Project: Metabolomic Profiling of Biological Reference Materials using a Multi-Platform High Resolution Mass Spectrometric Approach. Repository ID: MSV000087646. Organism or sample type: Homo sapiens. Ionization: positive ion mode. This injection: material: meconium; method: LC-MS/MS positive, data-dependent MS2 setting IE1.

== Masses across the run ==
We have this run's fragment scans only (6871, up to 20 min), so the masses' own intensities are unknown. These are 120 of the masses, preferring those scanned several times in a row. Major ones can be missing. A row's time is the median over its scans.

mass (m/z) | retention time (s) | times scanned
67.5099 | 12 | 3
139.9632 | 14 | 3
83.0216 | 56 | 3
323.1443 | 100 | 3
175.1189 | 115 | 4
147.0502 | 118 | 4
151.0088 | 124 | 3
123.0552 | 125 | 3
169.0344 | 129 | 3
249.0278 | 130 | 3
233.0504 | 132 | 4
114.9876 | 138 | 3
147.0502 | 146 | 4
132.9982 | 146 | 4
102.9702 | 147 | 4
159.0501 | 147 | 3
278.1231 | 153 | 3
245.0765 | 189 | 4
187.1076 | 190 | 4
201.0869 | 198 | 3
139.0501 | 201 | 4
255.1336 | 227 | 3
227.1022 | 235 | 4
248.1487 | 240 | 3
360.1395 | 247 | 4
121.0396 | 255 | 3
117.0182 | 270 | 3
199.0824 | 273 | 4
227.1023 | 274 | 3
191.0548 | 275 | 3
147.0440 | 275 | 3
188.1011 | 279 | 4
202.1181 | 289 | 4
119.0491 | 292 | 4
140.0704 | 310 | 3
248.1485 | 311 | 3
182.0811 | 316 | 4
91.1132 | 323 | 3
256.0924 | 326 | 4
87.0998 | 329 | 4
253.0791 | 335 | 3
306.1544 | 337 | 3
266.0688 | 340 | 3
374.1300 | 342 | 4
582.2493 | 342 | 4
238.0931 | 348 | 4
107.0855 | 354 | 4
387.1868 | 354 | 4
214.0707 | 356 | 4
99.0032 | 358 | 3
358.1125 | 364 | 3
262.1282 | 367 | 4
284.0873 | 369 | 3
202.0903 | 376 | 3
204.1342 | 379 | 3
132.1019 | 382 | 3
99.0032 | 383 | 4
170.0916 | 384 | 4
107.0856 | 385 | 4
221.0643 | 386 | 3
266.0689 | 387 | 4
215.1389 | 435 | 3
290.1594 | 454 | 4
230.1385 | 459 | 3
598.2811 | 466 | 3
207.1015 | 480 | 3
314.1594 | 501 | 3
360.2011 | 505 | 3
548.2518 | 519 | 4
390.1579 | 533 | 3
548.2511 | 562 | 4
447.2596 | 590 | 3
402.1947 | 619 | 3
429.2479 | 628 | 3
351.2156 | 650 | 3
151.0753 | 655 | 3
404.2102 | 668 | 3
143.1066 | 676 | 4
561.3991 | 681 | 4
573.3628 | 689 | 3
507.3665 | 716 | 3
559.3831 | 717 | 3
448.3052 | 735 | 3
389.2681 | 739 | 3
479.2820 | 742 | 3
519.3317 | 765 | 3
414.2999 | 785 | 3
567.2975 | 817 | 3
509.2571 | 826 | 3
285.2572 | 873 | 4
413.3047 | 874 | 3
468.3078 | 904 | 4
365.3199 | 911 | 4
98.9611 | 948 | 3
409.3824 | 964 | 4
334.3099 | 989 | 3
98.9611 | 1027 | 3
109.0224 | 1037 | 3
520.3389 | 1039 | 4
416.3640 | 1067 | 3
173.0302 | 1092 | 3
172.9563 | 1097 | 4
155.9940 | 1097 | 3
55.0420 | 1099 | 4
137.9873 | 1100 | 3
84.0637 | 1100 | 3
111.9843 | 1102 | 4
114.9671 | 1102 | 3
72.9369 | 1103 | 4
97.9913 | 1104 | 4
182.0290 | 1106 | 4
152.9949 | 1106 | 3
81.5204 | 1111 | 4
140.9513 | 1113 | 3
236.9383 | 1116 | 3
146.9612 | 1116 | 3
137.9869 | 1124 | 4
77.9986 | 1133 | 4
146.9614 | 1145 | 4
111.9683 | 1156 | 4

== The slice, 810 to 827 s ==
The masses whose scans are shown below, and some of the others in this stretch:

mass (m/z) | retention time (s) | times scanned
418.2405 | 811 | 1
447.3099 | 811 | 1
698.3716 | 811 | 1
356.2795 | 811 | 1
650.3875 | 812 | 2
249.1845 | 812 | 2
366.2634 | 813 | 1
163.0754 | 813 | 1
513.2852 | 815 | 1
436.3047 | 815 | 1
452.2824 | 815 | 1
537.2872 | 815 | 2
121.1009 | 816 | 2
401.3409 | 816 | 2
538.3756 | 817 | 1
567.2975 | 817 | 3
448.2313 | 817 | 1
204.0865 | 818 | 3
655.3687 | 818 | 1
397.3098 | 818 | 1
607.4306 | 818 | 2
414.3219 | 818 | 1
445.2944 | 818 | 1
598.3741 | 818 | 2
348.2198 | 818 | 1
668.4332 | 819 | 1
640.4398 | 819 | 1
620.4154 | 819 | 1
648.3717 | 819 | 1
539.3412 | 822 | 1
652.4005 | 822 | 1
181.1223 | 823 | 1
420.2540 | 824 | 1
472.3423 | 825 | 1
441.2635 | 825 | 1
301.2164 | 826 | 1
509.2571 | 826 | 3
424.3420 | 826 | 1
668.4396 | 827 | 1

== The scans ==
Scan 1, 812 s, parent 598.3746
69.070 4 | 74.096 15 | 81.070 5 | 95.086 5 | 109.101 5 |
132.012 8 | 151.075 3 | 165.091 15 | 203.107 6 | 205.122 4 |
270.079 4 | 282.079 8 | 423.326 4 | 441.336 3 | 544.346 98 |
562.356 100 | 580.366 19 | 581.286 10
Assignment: Small ions: 165.091 C10H13O2+, 109.101 C8H13+, 81.070 C6H9+, 74.096 C4H12N+. Formula: undetermined. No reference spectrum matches.

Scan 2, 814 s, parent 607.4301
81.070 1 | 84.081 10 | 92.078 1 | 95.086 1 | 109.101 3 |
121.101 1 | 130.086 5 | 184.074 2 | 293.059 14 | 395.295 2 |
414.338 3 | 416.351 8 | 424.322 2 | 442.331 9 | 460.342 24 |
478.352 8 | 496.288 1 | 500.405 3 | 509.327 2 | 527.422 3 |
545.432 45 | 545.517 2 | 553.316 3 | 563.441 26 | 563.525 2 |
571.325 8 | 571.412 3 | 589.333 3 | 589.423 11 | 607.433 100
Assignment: Tentative composition C34H59N2O7+. Confidence 0.63.
Peak formulas, by exact mass: 84.081 C5H10N+ | 109.101 C8H13+ | 130.086 C6H12NO2+ | 414.338 C27H44NO2+ | 416.351 C27H46NO2+ | 442.331 C28H44NO3+ | 460.342 C28H46NO4+ | 478.352 C28H48NO5+ | 527.422 C33H55N2O3+ | 545.432 C33H57N2O4+ | 563.441 C33H59N2O5+ | 571.412 C34H55N2O5+ | 589.423 C34H57N2O6+ | 607.433 precursor

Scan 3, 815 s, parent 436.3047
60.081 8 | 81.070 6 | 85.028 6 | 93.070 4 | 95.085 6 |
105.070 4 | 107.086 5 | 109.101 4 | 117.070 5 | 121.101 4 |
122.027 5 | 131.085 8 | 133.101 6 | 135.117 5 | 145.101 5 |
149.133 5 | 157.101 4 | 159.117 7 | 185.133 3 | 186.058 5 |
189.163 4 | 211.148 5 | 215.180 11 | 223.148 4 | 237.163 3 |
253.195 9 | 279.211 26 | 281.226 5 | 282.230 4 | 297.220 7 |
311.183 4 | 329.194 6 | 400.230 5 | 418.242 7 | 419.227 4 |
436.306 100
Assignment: A weak lead: CAR 16:1;O, C23H43NO5, [M+Na]+. This ion alone may not settle the call. Confidence 0.54.
Peak formulas, by exact mass: 60.081 C3H10N+ | 81.070 C6H9+ | 85.028 C4H5O2+ | 93.070 C7H9+ | 95.085 C7H11+ | 105.070 C8H9+ | 107.086 C8H11+ | 109.101 C8H13+ | 117.070 C9H9+ | 121.101 C9H13+ | 131.085 C10H11+ | 133.101 C10H13+ | 135.117 C10H15+ | 145.101 C11H13+ | 149.133 C11H17+ | 157.101 C12H13+ | 159.117 C12H15+ | 185.133 C14H17+ | 189.163 C14H21+ | 211.148 C16H19+ | 215.180 C16H23+ | 223.148 C17H19+ | 237.163 C18H21+ | 279.211 C21H27+ | 281.226 C21H29+ | 297.220 C21H29O+ | 311.183 C15H28NaO5+ | 436.306 precursor

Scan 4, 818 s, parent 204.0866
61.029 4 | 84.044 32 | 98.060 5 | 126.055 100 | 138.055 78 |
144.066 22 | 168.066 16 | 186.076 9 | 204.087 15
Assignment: Composition C8H14NO5+; not identified further. Confidence 1.00. Class: Organooxygen compounds.
Peak formulas, by exact mass: 61.029 C2H5O2+ | 84.044 C4H6NO+ | 98.060 C5H8NO+ | 126.055 C6H8NO2+ | 138.055 C7H8NO2+ | 144.066 C6H10NO3+ | 168.066 C8H10NO3+ | 186.076 C8H12NO4+ | 204.087 precursor

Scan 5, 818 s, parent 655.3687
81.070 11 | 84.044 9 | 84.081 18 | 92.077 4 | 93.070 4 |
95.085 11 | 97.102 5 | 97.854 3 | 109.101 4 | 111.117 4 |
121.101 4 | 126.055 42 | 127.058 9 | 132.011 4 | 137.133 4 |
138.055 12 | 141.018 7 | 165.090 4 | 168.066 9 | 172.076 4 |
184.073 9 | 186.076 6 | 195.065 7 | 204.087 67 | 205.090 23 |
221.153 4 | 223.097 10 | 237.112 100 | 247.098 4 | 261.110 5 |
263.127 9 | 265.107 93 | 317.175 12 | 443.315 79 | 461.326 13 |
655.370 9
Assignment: Small ions: 168.066 C8H10NO3+, 141.018 C6H5O4+, 138.055 C7H8NO2+, 126.055 C6H8NO2+, 97.102 C7H13+, 95.085 C7H11+, 84.081 C5H10N+, 84.044 C4H6NO+, 81.070 C6H9+. Formula: undetermined. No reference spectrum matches.

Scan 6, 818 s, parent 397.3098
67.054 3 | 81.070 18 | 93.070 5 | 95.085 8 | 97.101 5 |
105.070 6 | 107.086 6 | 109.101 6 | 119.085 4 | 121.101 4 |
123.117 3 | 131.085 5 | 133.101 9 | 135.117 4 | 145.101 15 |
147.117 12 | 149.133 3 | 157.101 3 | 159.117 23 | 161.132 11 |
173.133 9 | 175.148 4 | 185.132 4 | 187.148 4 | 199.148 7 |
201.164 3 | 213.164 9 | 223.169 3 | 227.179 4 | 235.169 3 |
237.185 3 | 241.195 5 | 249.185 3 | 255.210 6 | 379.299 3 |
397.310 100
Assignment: Composition C27H41O2+; not identified further. Confidence 1.00. Class: Steroids and steroid derivatives.
Ranked candidates: 3beta,7alpha-Dihydroxy-5-cholestenoate, CC(CCCC(C)C1CCC2C3C(O)C=C4CC(O)CCC4(C)C3CCC12C)C(=O)O as [M+H-2H2O]+ (0.22) | CC(CCCC(C)C1CCC2C3C=CC4=CC(O)CCC4(C)C3CCC12C)C(=O)O as [M+H-H2O]+ (0.04) | 3beta,4beta-dihydroxycholest-5-en-26-oate, CC(CCCC(C)C1CCC2C3CC=C4C(O)C(O)CCC4(C)C3CCC12C)C(=O)O as [M+H-2H2O]+ (0.04) | none of these (0.70)
Peak formulas, by exact mass: 67.054 C5H7+ | 81.070 C6H9+ | 93.070 C7H9+ | 95.085 C7H11+ | 97.101 C7H13+ | 105.070 C8H9+ | 107.086 C8H11+ | 109.101 C8H13+ | 119.085 C9H11+ | 121.101 C9H13+ | 123.117 C9H15+ | 131.085 C10H11+ | 133.101 C10H13+ | 135.117 C10H15+ | 145.101 C11H13+ | 147.117 C11H15+ | 149.133 C11H17+ | 157.101 C12H13+ | 159.117 C12H15+ | 161.132 C12H17+ | 173.133 C13H17+ | 175.148 C13H19+ | 185.132 C14H17+ | 187.148 C14H19+ | 199.148 C15H19+ | 201.164 C15H21+ | 213.164 C16H21+ | 223.169 C14H23O2+ | 227.179 C17H23+ | 235.169 C15H23O2+ | 237.185 C15H25O2+ | 241.195 C18H25+ | 249.185 C16H25O2+ | 255.210 C19H27+ | 379.299 C27H39O+ | 397.310 precursor

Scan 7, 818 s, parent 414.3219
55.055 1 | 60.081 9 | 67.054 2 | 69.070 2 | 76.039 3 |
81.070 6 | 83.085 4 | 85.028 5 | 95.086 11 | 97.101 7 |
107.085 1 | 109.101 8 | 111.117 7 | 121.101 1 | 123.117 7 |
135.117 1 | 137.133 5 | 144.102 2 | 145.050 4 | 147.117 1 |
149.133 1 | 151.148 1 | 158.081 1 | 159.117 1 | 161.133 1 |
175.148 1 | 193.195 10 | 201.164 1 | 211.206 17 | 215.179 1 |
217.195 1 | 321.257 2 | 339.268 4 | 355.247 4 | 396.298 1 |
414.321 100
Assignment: Elutes with scan 3, and the two masses fit one molecule, C23H43NO5, as [M+Na]+ there and [M+H]+ here. That would make the ion C23H44NO5+.
Peak formulas, by exact mass: 55.055 C4H7+ | 60.081 C3H10N+ | 67.054 C5H7+ | 69.070 C5H9+ | 76.039 C2H6NO2+ | 81.070 C6H9+ | 83.085 C6H11+ | 85.028 C4H5O2+ | 95.086 C7H11+ | 97.101 C7H13+ | 107.085 C8H11+ | 109.101 C8H13+ | 111.117 C8H15+ | 121.101 C9H13+ | 123.117 C9H15+ | 135.117 C10H15+ | 137.133 C10H17+ | 144.102 C7H14NO2+ | 145.050 C6H9O4+ | 147.117 C11H15+ | 149.133 C11H17+ | 151.148 C11H19+ | 158.081 C7H12NO3+ | 159.117 C12H15+ | 161.133 C12H17+ | 175.148 C13H19+ | 193.195 C14H25+ | 201.164 C15H21+ | 211.206 C14H27O+ | 215.179 C16H23+ | 355.247 C20H35O5+ | 414.321 precursor

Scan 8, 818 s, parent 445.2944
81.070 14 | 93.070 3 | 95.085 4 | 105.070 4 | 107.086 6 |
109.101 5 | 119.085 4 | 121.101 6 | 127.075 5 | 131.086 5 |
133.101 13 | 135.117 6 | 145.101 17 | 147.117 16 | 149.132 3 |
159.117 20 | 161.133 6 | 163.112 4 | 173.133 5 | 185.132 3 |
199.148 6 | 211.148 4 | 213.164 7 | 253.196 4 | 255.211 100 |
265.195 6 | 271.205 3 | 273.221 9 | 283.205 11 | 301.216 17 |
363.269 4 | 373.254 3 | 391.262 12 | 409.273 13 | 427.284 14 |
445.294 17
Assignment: Composition C27H41O5+; not identified further. Confidence 0.99. Class: Steroids and steroid derivatives.
Peak formulas, by exact mass: 81.070 C6H9+ | 95.085 C7H11+ | 107.086 C8H11+ | 109.101 C8H13+ | 121.101 C9H13+ | 127.075 C7H11O2+ | 131.086 C10H11+ | 133.101 C10H13+ | 135.117 C10H15+ | 145.101 C11H13+ | 147.117 C11H15+ | 159.117 C12H15+ | 161.133 C12H17+ | 163.112 C11H15O+ | 173.133 C13H17+ | 199.148 C15H19+ | 213.164 C16H21+ | 255.211 C19H27+ | 265.195 C20H25+ | 273.221 C19H29O+ | 283.205 C20H27O+ | 301.216 C20H29O2+ | 363.269 C26H35O+ | 391.262 C27H35O2+ | 409.273 C27H37O3+ | 427.284 C27H39O4+ | 445.294 precursor

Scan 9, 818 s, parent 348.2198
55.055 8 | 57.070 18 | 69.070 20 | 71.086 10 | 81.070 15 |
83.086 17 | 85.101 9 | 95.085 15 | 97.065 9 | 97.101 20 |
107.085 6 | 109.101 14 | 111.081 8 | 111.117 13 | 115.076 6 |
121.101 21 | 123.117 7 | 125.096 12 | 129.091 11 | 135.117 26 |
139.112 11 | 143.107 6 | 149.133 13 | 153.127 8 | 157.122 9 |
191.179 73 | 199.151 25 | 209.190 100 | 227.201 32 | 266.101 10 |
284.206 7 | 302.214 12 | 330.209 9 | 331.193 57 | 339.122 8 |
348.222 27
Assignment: Ion C17H34NO4S+, likely [M+H]+ of C17H33NO4S; structure open. Confidence 0.97.
Ranked candidates for C17H33NO4S [M+H]+: CCCCCCCCCCCC(CC(=O)O)SCC(N)C(=O)O (in silico) (0.19) | none of these (0.81)
Peak formulas, by exact mass: 55.055 C4H7+ | 57.070 C4H9+ | 69.070 C5H9+ | 71.086 C5H11+ | 81.070 C6H9+ | 83.086 C6H11+ | 85.101 C6H13+ | 95.085 C7H11+ | 97.065 C6H9O+ | 97.101 C7H13+ | 107.085 C8H11+ | 109.101 C8H13+ | 111.081 C7H11O+ | 111.117 C8H15+ | 115.076 C6H11O2+ | 121.101 C9H13+ | 123.117 C9H15+ | 125.096 C8H13O+ | 129.091 C7H13O2+ | 135.117 C10H15+ | 139.112 C9H15O+ | 143.107 C8H15O2+ | 149.133 C11H17+ | 153.127 C10H17O+ | 157.122 C9H17O2+ | 191.179 C14H23+ | 199.151 C12H23S+ | 209.190 C14H25O+ | 227.201 C14H27O2+ | 302.214 C16H32NO2S+ | 330.209 C17H32NO3S+ | 331.193 C17H31O4S+ | 348.222 precursor

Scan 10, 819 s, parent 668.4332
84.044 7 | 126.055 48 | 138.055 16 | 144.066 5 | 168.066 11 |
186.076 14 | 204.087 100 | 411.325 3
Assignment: Tentative composition C32H58N7O8+. The call may need more than this one scan. Confidence 0.58.
Peak formulas, by exact mass: 84.044 C4H6NO+ | 126.055 C6H8NO2+ | 138.055 C7H8NO2+ | 144.066 C6H10NO3+ | 168.066 C8H10NO3+ | 186.076 C8H12NO4+ | 204.087 C8H14NO5+

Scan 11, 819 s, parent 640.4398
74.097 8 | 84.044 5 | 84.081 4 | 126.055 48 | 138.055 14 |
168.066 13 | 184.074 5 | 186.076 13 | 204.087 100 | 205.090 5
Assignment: Composition C35H62NO9+; not identified further. Confidence 0.95. Class: Steroids and steroid derivatives.
Peak formulas, by exact mass: 74.097 C4H12N+ | 84.044 C4H6NO+ | 126.055 C6H8NO2+ | 138.055 C7H8NO2+ | 168.066 C8H10NO3+ | 186.076 C8H12NO4+ | 204.087 C8H14NO5+

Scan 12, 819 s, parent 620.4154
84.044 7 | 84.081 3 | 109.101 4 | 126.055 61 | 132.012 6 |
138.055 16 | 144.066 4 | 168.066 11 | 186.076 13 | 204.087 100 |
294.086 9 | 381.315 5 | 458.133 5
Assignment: Tentative composition C35H58NO8+. Confidence 0.66.
Peak formulas, by exact mass: 84.044 C4H6NO+ | 109.101 C8H13+ | 126.055 C6H8NO2+ | 138.055 C7H8NO2+ | 168.066 C8H10NO3+ | 186.076 C8H12NO4+ | 204.087 C8H14NO5+ | 381.315 C27H41O+

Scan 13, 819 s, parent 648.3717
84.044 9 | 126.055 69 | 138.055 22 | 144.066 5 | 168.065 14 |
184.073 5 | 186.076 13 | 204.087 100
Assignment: Small ions: 168.065 C8H10NO3+, 138.055 C7H8NO2+, 126.055 C6H8NO2+, 84.044 C4H6NO+. Candidate ion formulas, none certain: C33H55NNaO10+ 0.20. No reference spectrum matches.

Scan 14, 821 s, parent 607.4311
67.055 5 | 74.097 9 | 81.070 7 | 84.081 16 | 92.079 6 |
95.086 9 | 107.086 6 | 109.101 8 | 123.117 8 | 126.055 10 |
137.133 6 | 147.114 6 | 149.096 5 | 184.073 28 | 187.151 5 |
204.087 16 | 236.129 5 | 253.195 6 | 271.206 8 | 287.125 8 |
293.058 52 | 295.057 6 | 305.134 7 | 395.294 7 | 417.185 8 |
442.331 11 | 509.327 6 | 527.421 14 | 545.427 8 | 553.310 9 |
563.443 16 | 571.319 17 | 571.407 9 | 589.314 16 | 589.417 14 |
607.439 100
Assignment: Mass differences fit CO2 to 563.443. Small ions: 149.096 C10H13O+, 137.133 C10H17+, 126.055 C6H8NO2+, 123.117 C9H15+, 109.101 C8H13+, 107.086 C8H11+, 95.086 C7H11+, 84.081 C5H10N+, 81.070 C6H9+, 74.097 C4H12N+, 67.055 C5H7+. Formula: undetermined. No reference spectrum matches.

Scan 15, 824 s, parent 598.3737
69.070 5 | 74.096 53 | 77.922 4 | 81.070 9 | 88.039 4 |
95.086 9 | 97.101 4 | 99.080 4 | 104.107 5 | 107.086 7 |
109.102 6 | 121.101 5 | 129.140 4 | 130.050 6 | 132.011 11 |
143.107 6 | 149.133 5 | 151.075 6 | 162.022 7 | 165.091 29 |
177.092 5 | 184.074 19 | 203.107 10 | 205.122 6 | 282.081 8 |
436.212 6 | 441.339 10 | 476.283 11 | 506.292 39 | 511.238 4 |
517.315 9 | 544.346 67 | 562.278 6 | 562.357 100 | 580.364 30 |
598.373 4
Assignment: Mass differences fit H2O to 580.364. Small ions: 151.075 C9H11O2+, 130.050 C5H8NO3+, 121.101 C9H13+, 109.102 C8H13+, 107.086 C8H11+, 95.086 C7H11+, 81.070 C6H9+, 74.096 C4H12N+, 69.070 C5H9+. Formula: undetermined. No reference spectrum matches.

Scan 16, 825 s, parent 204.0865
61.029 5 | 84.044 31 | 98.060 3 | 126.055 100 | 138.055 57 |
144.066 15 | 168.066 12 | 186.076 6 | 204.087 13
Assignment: Composition C8H14NO5+; not identified further. Confidence 1.00. Class: Organooxygen compounds.
Peak formulas, by exact mass: 61.029 C2H5O2+ | 84.044 C4H6NO+ | 126.055 C6H8NO2+ | 138.055 C7H8NO2+ | 144.066 C6H10NO3+ | 168.066 C8H10NO3+ | 186.076 C8H12NO4+ | 204.087 precursor

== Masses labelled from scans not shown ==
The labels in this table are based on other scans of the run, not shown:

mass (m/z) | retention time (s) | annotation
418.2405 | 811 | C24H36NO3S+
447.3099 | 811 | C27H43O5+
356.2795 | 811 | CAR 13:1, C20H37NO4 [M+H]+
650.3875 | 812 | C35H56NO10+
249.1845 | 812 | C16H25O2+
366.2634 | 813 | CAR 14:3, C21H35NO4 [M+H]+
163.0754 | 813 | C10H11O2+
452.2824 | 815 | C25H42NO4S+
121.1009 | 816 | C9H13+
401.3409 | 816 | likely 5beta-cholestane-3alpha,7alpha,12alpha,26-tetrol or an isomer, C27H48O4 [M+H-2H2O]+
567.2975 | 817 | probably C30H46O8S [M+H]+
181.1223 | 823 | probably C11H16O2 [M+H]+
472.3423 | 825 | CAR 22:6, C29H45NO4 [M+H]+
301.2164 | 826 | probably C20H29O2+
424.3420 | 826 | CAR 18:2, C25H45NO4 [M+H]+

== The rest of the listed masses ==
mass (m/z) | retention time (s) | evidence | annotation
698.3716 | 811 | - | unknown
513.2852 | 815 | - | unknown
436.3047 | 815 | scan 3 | tentatively CAR 16:1;O, C23H43NO5 [M+Na]+
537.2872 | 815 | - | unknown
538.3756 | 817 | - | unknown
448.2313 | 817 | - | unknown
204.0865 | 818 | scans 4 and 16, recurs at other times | C8H14NO5+ (perhaps background, or a peak's tail)
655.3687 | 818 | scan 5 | unknown
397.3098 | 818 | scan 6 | C27H41O2+
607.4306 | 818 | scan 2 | tentatively C34H59N2O7+
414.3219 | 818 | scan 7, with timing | probably [M+H]+ of the molecule that gives 436.3047 (tentatively CAR 16:1;O)
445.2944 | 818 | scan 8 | C27H41O5+
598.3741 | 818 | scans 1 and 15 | unknown
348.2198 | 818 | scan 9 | probably C17H33NO4S [M+H]+
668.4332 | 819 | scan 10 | tentatively C32H58N7O8+
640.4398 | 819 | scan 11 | C35H62NO9+
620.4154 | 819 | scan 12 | tentatively C35H58NO8+
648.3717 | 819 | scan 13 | unknown
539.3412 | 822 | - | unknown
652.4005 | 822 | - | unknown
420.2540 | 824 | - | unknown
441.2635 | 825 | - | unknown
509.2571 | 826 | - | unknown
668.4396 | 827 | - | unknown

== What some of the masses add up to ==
- At 815 s, 2 masses probably come from one molecule, tentatively CAR 16:1;O (C23H43NO5): 436.3047 [M+Na]+ and 414.3219 [M+H]+.